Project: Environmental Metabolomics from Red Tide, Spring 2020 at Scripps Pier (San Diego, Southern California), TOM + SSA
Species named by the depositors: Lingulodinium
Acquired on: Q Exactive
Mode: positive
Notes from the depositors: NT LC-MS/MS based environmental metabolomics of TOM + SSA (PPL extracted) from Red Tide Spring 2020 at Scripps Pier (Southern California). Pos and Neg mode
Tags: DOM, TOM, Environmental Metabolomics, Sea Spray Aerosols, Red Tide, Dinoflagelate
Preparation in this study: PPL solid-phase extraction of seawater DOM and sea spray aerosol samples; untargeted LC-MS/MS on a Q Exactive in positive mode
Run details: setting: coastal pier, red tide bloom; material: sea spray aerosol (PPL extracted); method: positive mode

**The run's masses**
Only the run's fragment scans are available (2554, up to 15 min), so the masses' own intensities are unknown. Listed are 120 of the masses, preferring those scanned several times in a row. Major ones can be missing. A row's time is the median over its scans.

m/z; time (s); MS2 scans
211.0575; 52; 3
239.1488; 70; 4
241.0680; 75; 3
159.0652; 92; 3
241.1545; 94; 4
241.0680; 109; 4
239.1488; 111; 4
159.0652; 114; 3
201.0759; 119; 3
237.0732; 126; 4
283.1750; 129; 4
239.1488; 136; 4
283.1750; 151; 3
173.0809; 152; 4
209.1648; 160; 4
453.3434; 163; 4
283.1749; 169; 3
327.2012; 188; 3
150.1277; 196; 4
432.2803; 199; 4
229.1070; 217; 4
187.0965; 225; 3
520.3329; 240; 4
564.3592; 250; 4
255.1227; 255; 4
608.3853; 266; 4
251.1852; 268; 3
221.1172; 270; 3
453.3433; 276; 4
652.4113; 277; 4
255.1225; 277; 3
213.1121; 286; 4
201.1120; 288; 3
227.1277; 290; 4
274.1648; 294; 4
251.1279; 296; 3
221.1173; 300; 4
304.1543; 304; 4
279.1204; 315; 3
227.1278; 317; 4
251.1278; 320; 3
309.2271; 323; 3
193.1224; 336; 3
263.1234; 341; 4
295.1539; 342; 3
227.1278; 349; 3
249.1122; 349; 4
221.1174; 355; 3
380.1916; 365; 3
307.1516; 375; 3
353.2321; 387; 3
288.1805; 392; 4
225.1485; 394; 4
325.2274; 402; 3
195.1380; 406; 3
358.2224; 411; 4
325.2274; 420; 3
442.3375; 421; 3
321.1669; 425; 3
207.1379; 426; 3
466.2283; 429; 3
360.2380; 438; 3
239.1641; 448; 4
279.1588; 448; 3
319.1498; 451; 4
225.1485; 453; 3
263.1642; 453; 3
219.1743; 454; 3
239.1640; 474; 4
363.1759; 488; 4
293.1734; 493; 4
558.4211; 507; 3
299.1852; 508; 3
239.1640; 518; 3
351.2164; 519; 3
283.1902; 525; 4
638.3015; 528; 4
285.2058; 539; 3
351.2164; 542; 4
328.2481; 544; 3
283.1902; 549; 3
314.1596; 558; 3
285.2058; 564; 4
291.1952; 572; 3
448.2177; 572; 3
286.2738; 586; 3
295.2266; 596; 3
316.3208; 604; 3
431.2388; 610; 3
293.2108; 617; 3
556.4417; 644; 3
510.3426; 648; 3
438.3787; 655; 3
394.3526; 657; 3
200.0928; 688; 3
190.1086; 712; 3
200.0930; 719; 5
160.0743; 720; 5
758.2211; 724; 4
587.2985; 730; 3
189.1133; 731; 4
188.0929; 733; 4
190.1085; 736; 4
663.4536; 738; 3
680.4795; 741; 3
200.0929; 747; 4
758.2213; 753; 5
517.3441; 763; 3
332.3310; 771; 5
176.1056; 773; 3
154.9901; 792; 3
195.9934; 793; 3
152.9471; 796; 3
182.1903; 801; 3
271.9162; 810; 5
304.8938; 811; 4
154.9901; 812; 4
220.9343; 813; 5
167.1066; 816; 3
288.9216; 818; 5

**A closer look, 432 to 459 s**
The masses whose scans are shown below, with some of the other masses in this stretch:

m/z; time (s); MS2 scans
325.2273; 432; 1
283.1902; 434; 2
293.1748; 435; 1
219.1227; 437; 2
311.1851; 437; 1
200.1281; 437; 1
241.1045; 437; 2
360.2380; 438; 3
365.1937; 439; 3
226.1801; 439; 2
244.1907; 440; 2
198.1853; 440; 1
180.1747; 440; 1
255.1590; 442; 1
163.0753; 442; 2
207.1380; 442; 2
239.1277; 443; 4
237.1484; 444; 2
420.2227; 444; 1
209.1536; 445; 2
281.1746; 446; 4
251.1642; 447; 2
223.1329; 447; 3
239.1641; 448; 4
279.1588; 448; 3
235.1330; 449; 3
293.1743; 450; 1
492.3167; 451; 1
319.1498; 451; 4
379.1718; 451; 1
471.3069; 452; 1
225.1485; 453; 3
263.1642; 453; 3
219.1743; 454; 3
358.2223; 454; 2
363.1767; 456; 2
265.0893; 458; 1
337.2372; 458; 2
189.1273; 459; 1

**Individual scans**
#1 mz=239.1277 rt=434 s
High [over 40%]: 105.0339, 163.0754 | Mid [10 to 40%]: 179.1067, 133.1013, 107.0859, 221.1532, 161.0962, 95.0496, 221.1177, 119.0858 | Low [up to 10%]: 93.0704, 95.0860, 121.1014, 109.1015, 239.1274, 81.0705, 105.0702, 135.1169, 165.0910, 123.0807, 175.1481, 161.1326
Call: C13H19O4+; most likely C13H18O4 as [M+H]+. No structure assigned. Class: Benzene and substituted derivatives.
Peak formulas, by exact mass: 81.0705 = C6H9+ loss of C7H10O4; 93.0704 = C7H9+ loss of C6H10O4; 95.0496 = C6H7O+ loss of C7H12O3; 95.0860 = C7H11+ loss of C6H8O4; 105.0339 = C7H5O+ loss of C6H14O3; 105.0702 = C8H9+ loss of C5H10O4; 107.0859 = C8H11+ loss of C5H8O4; 109.1015 = C8H13+ loss of C5H6O4; 119.0858 = C9H11+ loss of C4H8O4; 135.1169 = C10H15+ loss of C3H4O4; 161.0962 = C11H13O+ loss of C2H6O3; 161.1326 = C12H17+ loss of CH2O4; 163.0754 = C10H11O2+ loss of C3H8O2; 165.0910 = C10H13O2+ loss of C3H6O2; 179.1067 = C11H15O2+ loss of C2H4O2; 221.1177 = C13H17O3+ loss of H2O; 239.1274 = precursor

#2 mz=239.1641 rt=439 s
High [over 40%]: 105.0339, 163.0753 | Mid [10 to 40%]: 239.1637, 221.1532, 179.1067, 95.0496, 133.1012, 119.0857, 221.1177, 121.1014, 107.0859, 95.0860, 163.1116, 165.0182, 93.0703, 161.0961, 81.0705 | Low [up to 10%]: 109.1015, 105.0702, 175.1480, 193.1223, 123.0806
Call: Composition C14H23O3+; not identified further.
Peak formulas, by exact mass: 81.0705 = C6H9+ loss of C8H14O3; 93.0703 = C7H9+ loss of C7H14O3; 95.0496 = C6H7O+ loss of C8H16O2; 95.0860 = C7H11+ loss of C7H12O3; 105.0339 = C7H5O+; 105.0702 = C8H9+ loss of C6H14O3; 107.0859 = C8H11+ loss of C6H12O3; 109.1015 = C8H13+ loss of C6H10O3; 119.0857 = C9H11+ loss of C5H12O3; 161.0961 = C11H13O+; 163.1116 = C11H15O+ loss of C3H8O2; 175.1480 = C13H19+ loss of CH2O2 + H2O; 179.1067 = C11H15O2+ loss of C3H8O; 193.1223 = C12H17O2+ loss of C2H6O; 221.1532 = C14H21O2+ loss of H2O; 239.1637 = precursor

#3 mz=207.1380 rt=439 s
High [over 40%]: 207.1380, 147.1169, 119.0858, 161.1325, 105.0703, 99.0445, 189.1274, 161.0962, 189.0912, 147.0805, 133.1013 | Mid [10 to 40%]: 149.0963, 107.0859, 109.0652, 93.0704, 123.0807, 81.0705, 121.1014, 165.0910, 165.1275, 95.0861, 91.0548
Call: Composition C13H19O2+; not identified further.
Peak formulas, by exact mass: 81.0705 = C6H9+ loss of C7H10O2; 91.0548 = C7H7+ loss of C6H12O2; 93.0704 = C7H9+ loss of C6H10O2; 95.0861 = C7H11+ loss of C6H8O2; 99.0445 = C5H7O2+ loss of C8H12; 105.0703 = C8H9+ loss of C5H10O2; 107.0859 = C8H11+ loss of C5H8O2; 109.0652 = C7H9O+ loss of C6H10O; 119.0858 = C9H11+ loss of C4H8O2; 147.0805 = C10H11O+ loss of C3H8O; 147.1169 = C11H15+ loss of C2H4O2; 161.0962 = C11H13O+ loss of C2H6O; 161.1325 = C12H17+ loss of CH2O2; 165.0910 = C10H13O2+ loss of C3H6; 165.1275 = C11H17O+ loss of C2H2O; 189.1274 = C13H17O+ loss of H2O; 207.1380 = precursor

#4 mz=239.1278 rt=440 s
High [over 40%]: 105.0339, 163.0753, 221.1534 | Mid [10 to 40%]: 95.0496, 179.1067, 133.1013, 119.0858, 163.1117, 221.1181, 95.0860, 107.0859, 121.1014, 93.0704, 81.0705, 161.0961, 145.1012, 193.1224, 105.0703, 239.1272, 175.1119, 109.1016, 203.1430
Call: Composition C13H19O4+; not identified further.
Peak formulas, by exact mass: 81.0705 = C6H9+ loss of C7H10O4; 93.0704 = C7H9+ loss of C6H10O4; 95.0496 = C6H7O+ loss of C7H12O3; 95.0860 = C7H11+ loss of C6H8O4; 105.0339 = C7H5O+ loss of C6H14O3; 105.0703 = C8H9+ loss of C5H10O4; 107.0859 = C8H11+ loss of C5H8O4; 109.1016 = C8H13+ loss of C5H6O4; 119.0858 = C9H11+ loss of C4H8O4; 145.1012 = C11H13+ loss of C2H6O4; 161.0961 = C11H13O+ loss of C2H6O3; 163.0753 = C10H11O2+ loss of C3H8O2; 163.1117 = C11H15O+ loss of C2H4O3; 175.1119 = C12H15O+ loss of CH2O2 + H2O; 179.1067 = C11H15O2+ loss of C2H4O2; 193.1224 = C12H17O2+ loss of CH2O2; 221.1181 = C13H17O3+ loss of H2O; 239.1272 = precursor

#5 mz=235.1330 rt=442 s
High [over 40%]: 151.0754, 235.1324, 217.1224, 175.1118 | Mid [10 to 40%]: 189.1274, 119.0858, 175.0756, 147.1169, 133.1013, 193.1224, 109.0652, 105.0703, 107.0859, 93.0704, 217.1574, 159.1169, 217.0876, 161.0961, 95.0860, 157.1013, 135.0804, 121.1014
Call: Composition C14H19O3+; not identified further.
Peak formulas, by exact mass: 93.0704 = C7H9+ loss of C7H10O3; 95.0860 = C7H11+ loss of C7H8O3; 105.0703 = C8H9+ loss of C6H10O3; 107.0859 = C8H11+ loss of C6H8O3; 109.0652 = C7H9O+ loss of C7H10O2; 119.0858 = C9H11+ loss of C5H8O3; 147.1169 = C11H15+ loss of C3H4O3; 151.0754 = C9H11O2+ loss of C5H8O; 157.1013 = C12H13+ loss of C2H6O3; 159.1169 = C12H15+ loss of C2H4O3; 161.0961 = C11H13O+ loss of C3H6O2; 175.0756 = C11H11O2+ loss of C3H8O; 175.1118 = C12H15O+ loss of C2H4O2; 189.1274 = C13H17O+ loss of CH2O2; 193.1224 = C12H17O2+ loss of C2H2O; 217.1224 = C14H17O2+ loss of H2O; 235.1324 = precursor

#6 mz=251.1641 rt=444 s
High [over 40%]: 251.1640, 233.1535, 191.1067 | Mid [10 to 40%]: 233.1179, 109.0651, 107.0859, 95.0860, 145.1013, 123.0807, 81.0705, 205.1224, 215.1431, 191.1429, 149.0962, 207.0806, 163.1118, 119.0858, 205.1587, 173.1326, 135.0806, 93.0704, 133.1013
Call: C15H23O3+; most likely C15H22O3 as [M+H]+. No structure assigned.
Peak formulas, by exact mass: 81.0705 = C6H9+ loss of C9H14O3; 93.0704 = C7H9+ loss of C8H14O3; 95.0860 = C7H11+ loss of C8H12O3; 107.0859 = C8H11+ loss of C7H12O3; 109.0651 = C7H9O+ loss of C8H14O2; 119.0858 = C9H11+ loss of C6H12O3; 145.1013 = C11H13+ loss of C4H10O3; 163.1118 = C11H15O+ loss of C4H8O2; 173.1326 = C13H17+ loss of C2H6O3; 191.1067 = C12H15O2+ loss of C3H8O; 191.1429 = C13H19O+ loss of C2H4O2; 205.1224 = C13H17O2+ loss of C2H6O; 205.1587 = C14H21O+ loss of CH2O2; 215.1431 = C15H19O+ loss of 2 H2O; 233.1535 = C15H21O2+ loss of H2O; 251.1640 = precursor

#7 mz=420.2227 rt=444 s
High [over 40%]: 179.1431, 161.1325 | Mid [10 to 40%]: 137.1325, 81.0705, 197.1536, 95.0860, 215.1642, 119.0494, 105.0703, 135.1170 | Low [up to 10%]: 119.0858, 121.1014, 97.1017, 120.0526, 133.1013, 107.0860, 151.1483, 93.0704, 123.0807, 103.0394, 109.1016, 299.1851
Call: C19H34NO9+; most likely C19H30O9 as [M+NH4]+. No structure assigned.
Peak formulas, by exact mass: 81.0705 = C6H9+; 93.0704 = C7H9+; 95.0860 = C7H11+; 97.1017 = C7H13+; 103.0394 = C4H7O3+; 105.0703 = C8H9+; 107.0860 = C8H11+; 109.1016 = C8H13+; 119.0494 = C8H7O+; 119.0858 = C9H11+; 135.1170 = C10H15+; 137.1325 = C10H17+; 151.1483 = C11H19+; 161.1325 = C12H17+; 179.1431 = C12H19O+; 197.1536 = C12H21O2+; 215.1642 = C12H23O3+; 299.1851 = C16H27O5+ loss of C3H7NO4

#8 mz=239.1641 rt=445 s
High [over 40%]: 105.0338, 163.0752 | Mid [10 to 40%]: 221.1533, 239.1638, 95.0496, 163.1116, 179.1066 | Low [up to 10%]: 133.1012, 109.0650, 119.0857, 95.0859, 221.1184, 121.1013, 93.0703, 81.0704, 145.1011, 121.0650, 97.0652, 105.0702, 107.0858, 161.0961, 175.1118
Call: Composition C14H23O3+; not identified further.
Peak formulas, by exact mass: 81.0704 = C6H9+ loss of C8H14O3; 93.0703 = C7H9+ loss of C7H14O3; 95.0496 = C6H7O+ loss of C8H16O2; 95.0859 = C7H11+ loss of C7H12O3; 97.0652 = C6H9O+ loss of C8H14O2; 105.0338 = C7H5O+; 105.0702 = C8H9+ loss of C6H14O3; 107.0858 = C8H11+ loss of C6H12O3; 109.0650 = C7H9O+ loss of C7H14O2; 119.0857 = C9H11+ loss of C5H12O3; 121.0650 = C8H9O+ loss of C6H14O2; 145.1011 = C11H13+; 161.0961 = C11H13O+; 163.1116 = C11H15O+ loss of C3H8O2; 175.1118 = C12H15O+; 179.1066 = C11H15O2+ loss of C3H8O; 221.1533 = C14H21O2+ loss of H2O; 239.1638 = precursor

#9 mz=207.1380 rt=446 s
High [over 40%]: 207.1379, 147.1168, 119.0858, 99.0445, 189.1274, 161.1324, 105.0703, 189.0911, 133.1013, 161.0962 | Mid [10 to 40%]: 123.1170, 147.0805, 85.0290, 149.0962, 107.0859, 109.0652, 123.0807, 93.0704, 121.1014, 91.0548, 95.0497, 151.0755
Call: Composition C13H19O2+; not identified further.
Peak formulas, by exact mass: 85.0290 = C4H5O2+ loss of C9H14; 91.0548 = C7H7+ loss of C6H12O2; 93.0704 = C7H9+ loss of C6H10O2; 95.0497 = C6H7O+ loss of C7H12O; 99.0445 = C5H7O2+ loss of C8H12; 105.0703 = C8H9+ loss of C5H10O2; 107.0859 = C8H11+ loss of C5H8O2; 109.0652 = C7H9O+ loss of C6H10O; 119.0858 = C9H11+ loss of C4H8O2; 123.1170 = C9H15+ loss of C4H4O2; 147.0805 = C10H11O+ loss of C3H8O; 147.1168 = C11H15+ loss of C2H4O2; 151.0755 = C9H11O2+ loss of C4H8; 161.0962 = C11H13O+ loss of C2H6O; 161.1324 = C12H17+ loss of CH2O2; 189.1274 = C13H17O+ loss of H2O; 207.1379 = precursor

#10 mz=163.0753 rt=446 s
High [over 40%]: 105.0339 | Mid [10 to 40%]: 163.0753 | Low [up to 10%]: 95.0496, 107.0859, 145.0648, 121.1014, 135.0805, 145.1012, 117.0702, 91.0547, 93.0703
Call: Composition C10H11O2+; not identified further.
Peak formulas, by exact mass: 95.0496 = C6H7O+ loss of C4H4O; 105.0339 = C7H5O+ loss of C3H6O; 107.0859 = C8H11+ loss of C2O2; 163.0753 = precursor

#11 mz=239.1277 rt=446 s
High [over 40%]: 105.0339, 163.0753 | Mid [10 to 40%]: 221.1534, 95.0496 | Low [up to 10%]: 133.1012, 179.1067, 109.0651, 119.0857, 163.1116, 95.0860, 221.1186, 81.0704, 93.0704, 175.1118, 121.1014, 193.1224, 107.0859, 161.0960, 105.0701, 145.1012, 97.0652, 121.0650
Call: Composition C13H19O4+; not identified further.
Peak formulas, by exact mass: 81.0704 = C6H9+ loss of C7H10O4; 93.0704 = C7H9+ loss of C6H10O4; 95.0496 = C6H7O+ loss of C7H12O3; 95.0860 = C7H11+ loss of C6H8O4; 97.0652 = C6H9O+ loss of C7H10O3; 105.0339 = C7H5O+ loss of C6H14O3; 105.0701 = C8H9+ loss of C5H10O4; 107.0859 = C8H11+ loss of C5H8O4; 109.0651 = C7H9O+ loss of C6H10O3; 119.0857 = C9H11+ loss of C4H8O4; 121.0650 = C8H9O+ loss of C5H10O3; 145.1012 = C11H13+ loss of C2H6O4; 161.0960 = C11H13O+ loss of C2H6O3; 163.0753 = C10H11O2+ loss of C3H8O2; 163.1116 = C11H15O+ loss of C2H4O3; 175.1118 = C12H15O+ loss of CH2O2 + H2O; 179.1067 = C11H15O2+ loss of C2H4O2; 193.1224 = C12H17O2+ loss of CH2O2; 221.1186 = C13H17O3+ loss of H2O

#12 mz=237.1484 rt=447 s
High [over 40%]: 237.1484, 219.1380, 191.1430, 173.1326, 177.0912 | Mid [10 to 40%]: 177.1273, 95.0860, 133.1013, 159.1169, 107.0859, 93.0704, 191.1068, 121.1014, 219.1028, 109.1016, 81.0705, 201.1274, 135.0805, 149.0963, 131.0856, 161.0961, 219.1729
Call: C14H21O3+; most likely C14H20O3 as [M+H]+. No structure assigned.
Peak formulas, by exact mass: 81.0705 = C6H9+ loss of C8H12O3; 93.0704 = C7H9+ loss of C7H12O3; 95.0860 = C7H11+ loss of C7H10O3; 107.0859 = C8H11+ loss of C6H10O3; 109.1016 = C8H13+ loss of C6H8O3; 131.0856 = C10H11+ loss of C4H10O3; 159.1169 = C12H15+ loss of C2H6O3; 161.0961 = C11H13O+ loss of C3H8O2; 173.1326 = C13H17+ loss of CH2O2 + H2O; 177.0912 = C11H13O2+ loss of C3H8O; 177.1273 = C12H17O+ loss of C2H4O2; 191.1068 = C12H15O2+ loss of C2H6O; 191.1430 = C13H19O+ loss of CH2O2; 201.1274 = C14H17O+ loss of 2 H2O; 219.1380 = C14H19O2+ loss of H2O; 237.1484 = precursor

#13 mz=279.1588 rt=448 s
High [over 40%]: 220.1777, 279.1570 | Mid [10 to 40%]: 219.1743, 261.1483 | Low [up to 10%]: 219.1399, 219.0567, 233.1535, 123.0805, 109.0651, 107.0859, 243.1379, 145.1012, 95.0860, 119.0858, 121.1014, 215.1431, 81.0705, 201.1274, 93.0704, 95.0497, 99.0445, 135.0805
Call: Best ion formula, uncertain: C16H23O4+. A better scan would help confirm this. Much of the strong signal is not assigned to this ion.

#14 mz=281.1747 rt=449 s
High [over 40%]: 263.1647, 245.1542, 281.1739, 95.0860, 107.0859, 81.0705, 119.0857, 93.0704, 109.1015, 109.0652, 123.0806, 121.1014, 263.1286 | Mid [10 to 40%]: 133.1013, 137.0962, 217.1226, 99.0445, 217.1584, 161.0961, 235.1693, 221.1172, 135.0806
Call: Composition C16H25O4+; not identified further.
Peak formulas, by exact mass: 81.0705 = C6H9+; 93.0704 = C7H9+ loss of C9H16O4; 95.0860 = C7H11+ loss of C9H14O4; 99.0445 = C5H7O2+ loss of C11H18O2; 107.0859 = C8H11+ loss of C8H14O4; 109.0652 = C7H9O+ loss of C9H16O3; 109.1015 = C8H13+ loss of C8H12O4; 119.0857 = C9H11+ loss of C7H14O4; 137.0962 = C9H13O+ loss of C7H12O3; 161.0961 = C11H13O+ loss of C5H12O3; 217.1226 = C14H17O2+; 217.1584 = C15H21O+ loss of CH2O2 + H2O; 221.1172 = C13H17O3+ loss of C3H8O; 235.1693 = C15H23O2+ loss of CH2O2; 245.1542 = C16H21O2+ loss of 2 H2O; 263.1647 = C16H23O3+ loss of H2O; 281.1739 = precursor

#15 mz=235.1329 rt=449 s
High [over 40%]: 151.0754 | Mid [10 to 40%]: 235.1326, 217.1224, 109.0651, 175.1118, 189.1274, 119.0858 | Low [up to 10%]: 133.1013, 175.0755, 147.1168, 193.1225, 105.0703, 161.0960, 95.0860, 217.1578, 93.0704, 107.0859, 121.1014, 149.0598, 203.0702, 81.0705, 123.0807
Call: Composition C14H19O3+; not identified further.
Peak formulas, by exact mass: 81.0705 = C6H9+ loss of C8H10O3; 93.0704 = C7H9+ loss of C7H10O3; 95.0860 = C7H11+ loss of C7H8O3; 105.0703 = C8H9+ loss of C6H10O3; 107.0859 = C8H11+ loss of C6H8O3; 109.0651 = C7H9O+ loss of C7H10O2; 119.0858 = C9H11+ loss of C5H8O3; 147.1168 = C11H15+ loss of C3H4O3; 149.0598 = C9H9O2+ loss of C5H10O; 151.0754 = C9H11O2+ loss of C5H8O; 161.0960 = C11H13O+ loss of C3H6O2; 175.0755 = C11H11O2+ loss of C3H8O; 175.1118 = C12H15O+ loss of C2H4O2; 189.1274 = C13H17O+ loss of CH2O2; 193.1225 = C12H17O2+ loss of C2H2O; 217.1224 = C14H17O2+ loss of H2O; 235.1326 = precursor

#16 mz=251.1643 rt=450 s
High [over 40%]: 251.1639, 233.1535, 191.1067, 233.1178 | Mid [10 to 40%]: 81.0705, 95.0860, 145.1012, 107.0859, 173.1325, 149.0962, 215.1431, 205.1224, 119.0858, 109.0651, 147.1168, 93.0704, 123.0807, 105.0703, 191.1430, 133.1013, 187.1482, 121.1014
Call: C15H23O3+; most likely C15H22O3 as [M+H]+. No structure assigned.
Peak formulas, by exact mass: 81.0705 = C6H9+ loss of C9H14O3; 93.0704 = C7H9+ loss of C8H14O3; 95.0860 = C7H11+ loss of C8H12O3; 105.0703 = C8H9+ loss of C7H14O3; 107.0859 = C8H11+ loss of C7H12O3; 109.0651 = C7H9O+ loss of C8H14O2; 119.0858 = C9H11+ loss of C6H12O3; 145.1012 = C11H13+ loss of C4H10O3; 147.1168 = C11H15+ loss of C4H8O3; 173.1325 = C13H17+ loss of C2H6O3; 187.1482 = C14H19+ loss of CH2O2 + H2O; 191.1067 = C12H15O2+ loss of C3H8O; 191.1430 = C13H19O+ loss of C2H4O2; 205.1224 = C13H17O2+ loss of C2H6O; 215.1431 = C15H19O+ loss of 2 H2O; 233.1535 = C15H21O2+ loss of H2O; 251.1639 = precursor

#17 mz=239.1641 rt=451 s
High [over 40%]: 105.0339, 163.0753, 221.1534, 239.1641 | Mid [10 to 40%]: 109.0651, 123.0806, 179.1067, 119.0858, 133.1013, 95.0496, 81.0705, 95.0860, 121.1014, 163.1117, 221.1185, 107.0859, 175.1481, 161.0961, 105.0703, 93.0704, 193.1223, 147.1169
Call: Composition C14H23O3+; not identified further.
Peak formulas, by exact mass: 81.0705 = C6H9+ loss of C8H14O3; 93.0704 = C7H9+ loss of C7H14O3; 95.0496 = C6H7O+ loss of C8H16O2; 95.0860 = C7H11+ loss of C7H12O3; 105.0339 = C7H5O+; 105.0703 = C8H9+ loss of C6H14O3; 107.0859 = C8H11+ loss of C6H12O3; 109.0651 = C7H9O+ loss of C7H14O2; 119.0858 = C9H11+ loss of C5H12O3; 147.1169 = C11H15+ loss of C3H8O3; 161.0961 = C11H13O+; 163.1117 = C11H15O+ loss of C3H8O2; 175.1481 = C13H19+ loss of CH2O2 + H2O; 179.1067 = C11H15O2+ loss of C3H8O; 193.1223 = C12H17O2+ loss of C2H6O; 221.1534 = C14H21O2+ loss of H2O; 239.1641 = precursor

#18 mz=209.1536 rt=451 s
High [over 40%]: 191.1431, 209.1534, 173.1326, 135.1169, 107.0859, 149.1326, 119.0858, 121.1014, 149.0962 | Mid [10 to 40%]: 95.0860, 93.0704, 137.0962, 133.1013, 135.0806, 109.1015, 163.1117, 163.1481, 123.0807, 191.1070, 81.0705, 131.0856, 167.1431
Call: Composition C13H21O2+; not identified further.
Peak formulas, by exact mass: 81.0705 = C6H9+ loss of C7H12O2; 93.0704 = C7H9+ loss of C6H12O2; 95.0860 = C7H11+ loss of C6H10O2; 107.0859 = C8H11+ loss of C5H10O2; 109.1015 = C8H13+ loss of C5H8O2; 119.0858 = C9H11+ loss of C4H10O2; 131.0856 = C10H11+; 135.1169 = C10H15+ loss of C3H6O2; 137.0962 = C9H13O+ loss of C4H8O; 149.1326 = C11H17+ loss of C2H4O2; 163.1117 = C11H15O+ loss of C2H6O; 163.1481 = C12H19+ loss of CH2O2; 167.1431 = C11H19O+ loss of C2H2O; 173.1326 = C13H17+ loss of 2 H2O; 191.1431 = C13H19O+ loss of H2O; 209.1534 = precursor

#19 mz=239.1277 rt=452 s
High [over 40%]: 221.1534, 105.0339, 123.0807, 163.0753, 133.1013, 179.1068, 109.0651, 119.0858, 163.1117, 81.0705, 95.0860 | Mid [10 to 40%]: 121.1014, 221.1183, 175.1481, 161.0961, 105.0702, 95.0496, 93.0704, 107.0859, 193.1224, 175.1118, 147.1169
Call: Composition C13H19O4+; not identified further.
Peak formulas, by exact mass: 81.0705 = C6H9+ loss of C7H10O4; 93.0704 = C7H9+ loss of C6H10O4; 95.0496 = C6H7O+ loss of C7H12O3; 95.0860 = C7H11+ loss of C6H8O4; 105.0339 = C7H5O+ loss of C6H14O3; 105.0702 = C8H9+ loss of C5H10O4; 107.0859 = C8H11+ loss of C5H8O4; 109.0651 = C7H9O+ loss of C6H10O3; 119.0858 = C9H11+ loss of C4H8O4; 147.1169 = C11H15+ loss of C2H4O4; 161.0961 = C11H13O+ loss of C2H6O3; 163.0753 = C10H11O2+ loss of C3H8O2; 163.1117 = C11H15O+ loss of C2H4O3; 175.1118 = C12H15O+ loss of CH2O2 + H2O; 179.1068 = C11H15O2+ loss of C2H4O2; 193.1224 = C12H17O2+ loss of CH2O2; 221.1183 = C13H17O3+ loss of H2O

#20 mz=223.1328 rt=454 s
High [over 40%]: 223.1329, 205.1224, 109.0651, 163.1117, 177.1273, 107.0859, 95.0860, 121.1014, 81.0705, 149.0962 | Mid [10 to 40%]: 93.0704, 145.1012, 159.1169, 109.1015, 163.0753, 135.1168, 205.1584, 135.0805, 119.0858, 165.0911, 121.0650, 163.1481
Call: Composition C13H19O3+; not identified further.
Peak formulas, by exact mass: 81.0705 = C6H9+ loss of C7H10O3; 93.0704 = C7H9+ loss of C6H10O3; 95.0860 = C7H11+ loss of C6H8O3; 107.0859 = C8H11+ loss of C5H8O3; 109.0651 = C7H9O+ loss of C6H10O2; 109.1015 = C8H13+ loss of C5H6O3; 119.0858 = C9H11+ loss of C4H8O3; 121.0650 = C8H9O+ loss of C5H10O2; 135.1168 = C10H15+ loss of C3H4O3; 145.1012 = C11H13+ loss of C2H6O3; 159.1169 = C12H15+ loss of CH2O2 + H2O; 163.0753 = C10H11O2+ loss of C3H8O; 163.1117 = C11H15O+ loss of C2H4O2; 165.0911 = C10H13O2+ loss of C3H6O; 177.1273 = C12H17O+ loss of CH2O2; 205.1224 = C13H17O2+ loss of H2O; 223.1329 = precursor

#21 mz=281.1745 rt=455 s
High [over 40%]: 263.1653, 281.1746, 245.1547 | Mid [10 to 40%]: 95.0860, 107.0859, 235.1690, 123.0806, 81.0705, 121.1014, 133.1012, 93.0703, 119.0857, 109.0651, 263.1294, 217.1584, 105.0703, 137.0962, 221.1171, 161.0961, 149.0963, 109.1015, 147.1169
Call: Composition C16H25O4+; not identified further.
Peak formulas, by exact mass: 81.0705 = C6H9+; 93.0703 = C7H9+ loss of C9H16O4; 95.0860 = C7H11+ loss of C9H14O4; 105.0703 = C8H9+ loss of C8H16O4; 107.0859 = C8H11+ loss of C8H14O4; 109.0651 = C7H9O+ loss of C9H16O3; 109.1015 = C8H13+ loss of C8H12O4; 119.0857 = C9H11+ loss of C7H14O4; 137.0962 = C9H13O+ loss of C7H12O3; 147.1169 = C11H15+ loss of C5H10O4; 161.0961 = C11H13O+ loss of C5H12O3; 217.1584 = C15H21O+ loss of CH2O2 + H2O; 221.1171 = C13H17O3+ loss of C3H8O; 235.1690 = C15H23O2+ loss of CH2O2; 245.1547 = C16H21O2+ loss of 2 H2O; 263.1653 = C16H23O3+ loss of H2O; 281.1746 = precursor

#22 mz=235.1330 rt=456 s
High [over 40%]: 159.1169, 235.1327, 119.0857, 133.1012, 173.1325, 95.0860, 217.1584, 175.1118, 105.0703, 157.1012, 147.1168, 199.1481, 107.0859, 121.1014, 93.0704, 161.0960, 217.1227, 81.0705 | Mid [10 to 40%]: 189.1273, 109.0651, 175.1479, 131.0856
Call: Composition C14H19O3+; not identified further.
Peak formulas, by exact mass: 81.0705 = C6H9+ loss of C8H10O3; 93.0704 = C7H9+ loss of C7H10O3; 95.0860 = C7H11+ loss of C7H8O3; 105.0703 = C8H9+ loss of C6H10O3; 107.0859 = C8H11+ loss of C6H8O3; 109.0651 = C7H9O+ loss of C7H10O2; 119.0857 = C9H11+ loss of C5H8O3; 131.0856 = C10H11+ loss of C4H8O3; 147.1168 = C11H15+ loss of C3H4O3; 157.1012 = C12H13+ loss of C2H6O3; 159.1169 = C12H15+ loss of C2H4O3; 161.0960 = C11H13O+ loss of C3H6O2; 173.1325 = C13H17+ loss of CH2O3; 175.1118 = C12H15O+ loss of C2H4O2; 189.1273 = C13H17O+ loss of CH2O2; 217.1227 = C14H17O2+ loss of H2O; 235.1327 = precursor

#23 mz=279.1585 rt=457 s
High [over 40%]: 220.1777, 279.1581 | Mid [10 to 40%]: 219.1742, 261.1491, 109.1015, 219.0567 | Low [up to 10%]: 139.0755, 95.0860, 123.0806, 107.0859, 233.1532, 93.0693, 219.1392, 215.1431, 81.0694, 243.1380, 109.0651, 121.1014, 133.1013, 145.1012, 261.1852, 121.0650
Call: Best ion formula, uncertain: C16H23O4+. A better scan would help confirm this.

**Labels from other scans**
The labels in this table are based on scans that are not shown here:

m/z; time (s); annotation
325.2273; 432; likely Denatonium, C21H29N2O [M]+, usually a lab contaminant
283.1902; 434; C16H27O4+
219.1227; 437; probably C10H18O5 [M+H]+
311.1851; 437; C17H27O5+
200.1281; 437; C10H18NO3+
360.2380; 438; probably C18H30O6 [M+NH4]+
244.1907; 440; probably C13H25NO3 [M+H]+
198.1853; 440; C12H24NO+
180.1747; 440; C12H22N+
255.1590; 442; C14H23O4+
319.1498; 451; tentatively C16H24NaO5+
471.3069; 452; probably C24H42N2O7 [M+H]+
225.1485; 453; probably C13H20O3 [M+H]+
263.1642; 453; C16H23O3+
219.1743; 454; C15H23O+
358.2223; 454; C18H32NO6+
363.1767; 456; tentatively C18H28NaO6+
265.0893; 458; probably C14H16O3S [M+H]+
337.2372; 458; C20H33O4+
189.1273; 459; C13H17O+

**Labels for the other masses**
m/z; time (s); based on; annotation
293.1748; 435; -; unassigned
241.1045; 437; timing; probably [M+Na]+ of the molecule that gives 219.1227 (C10H18O5)
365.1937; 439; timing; probably [M+Na]+ of the molecule that gives 360.2380 (C18H30O6)
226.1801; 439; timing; probably [M+H-H2O]+ of the molecule that gives 244.1907 (C13H25NO3)
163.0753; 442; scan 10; C10H11O2+
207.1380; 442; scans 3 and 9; C13H19O2+
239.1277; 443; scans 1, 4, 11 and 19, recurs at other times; probably C13H18O4 [M+H]+ (perhaps background, or a peak's tail)
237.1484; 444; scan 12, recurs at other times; probably C14H20O3 [M+H]+ (perhaps background, or a peak's tail)
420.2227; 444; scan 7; probably C19H30O9 [M+NH4]+
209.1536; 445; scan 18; C13H21O2+
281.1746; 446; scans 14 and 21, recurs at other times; C16H25O4+ (perhaps background, or a peak's tail)
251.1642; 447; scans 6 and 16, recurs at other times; probably C15H22O3 [M+H]+ (perhaps background, or a peak's tail)
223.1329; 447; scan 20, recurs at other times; C13H19O3+ (perhaps background, or a peak's tail)
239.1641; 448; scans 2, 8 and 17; C14H23O3+
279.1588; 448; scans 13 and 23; tentatively C16H23O4+ (the spectrum may be mixed)
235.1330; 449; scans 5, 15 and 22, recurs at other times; C14H19O3+ (perhaps background, or a peak's tail)
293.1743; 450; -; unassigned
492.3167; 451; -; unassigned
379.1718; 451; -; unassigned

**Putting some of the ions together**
- At 437 s, 2 masses probably come from one molecule, C10H18O5: 219.1227 [M+H]+ and 241.1045 [M+Na]+.
- At 438 s, 2 masses probably come from one molecule, C18H30O6: 360.2380 [M+NH4]+ and 365.1937 [M+Na]+.
- At 440 s, 2 masses probably come from one molecule, C13H25NO3: 244.1907 [M+H]+ and 226.1801 [M+H-H2O]+.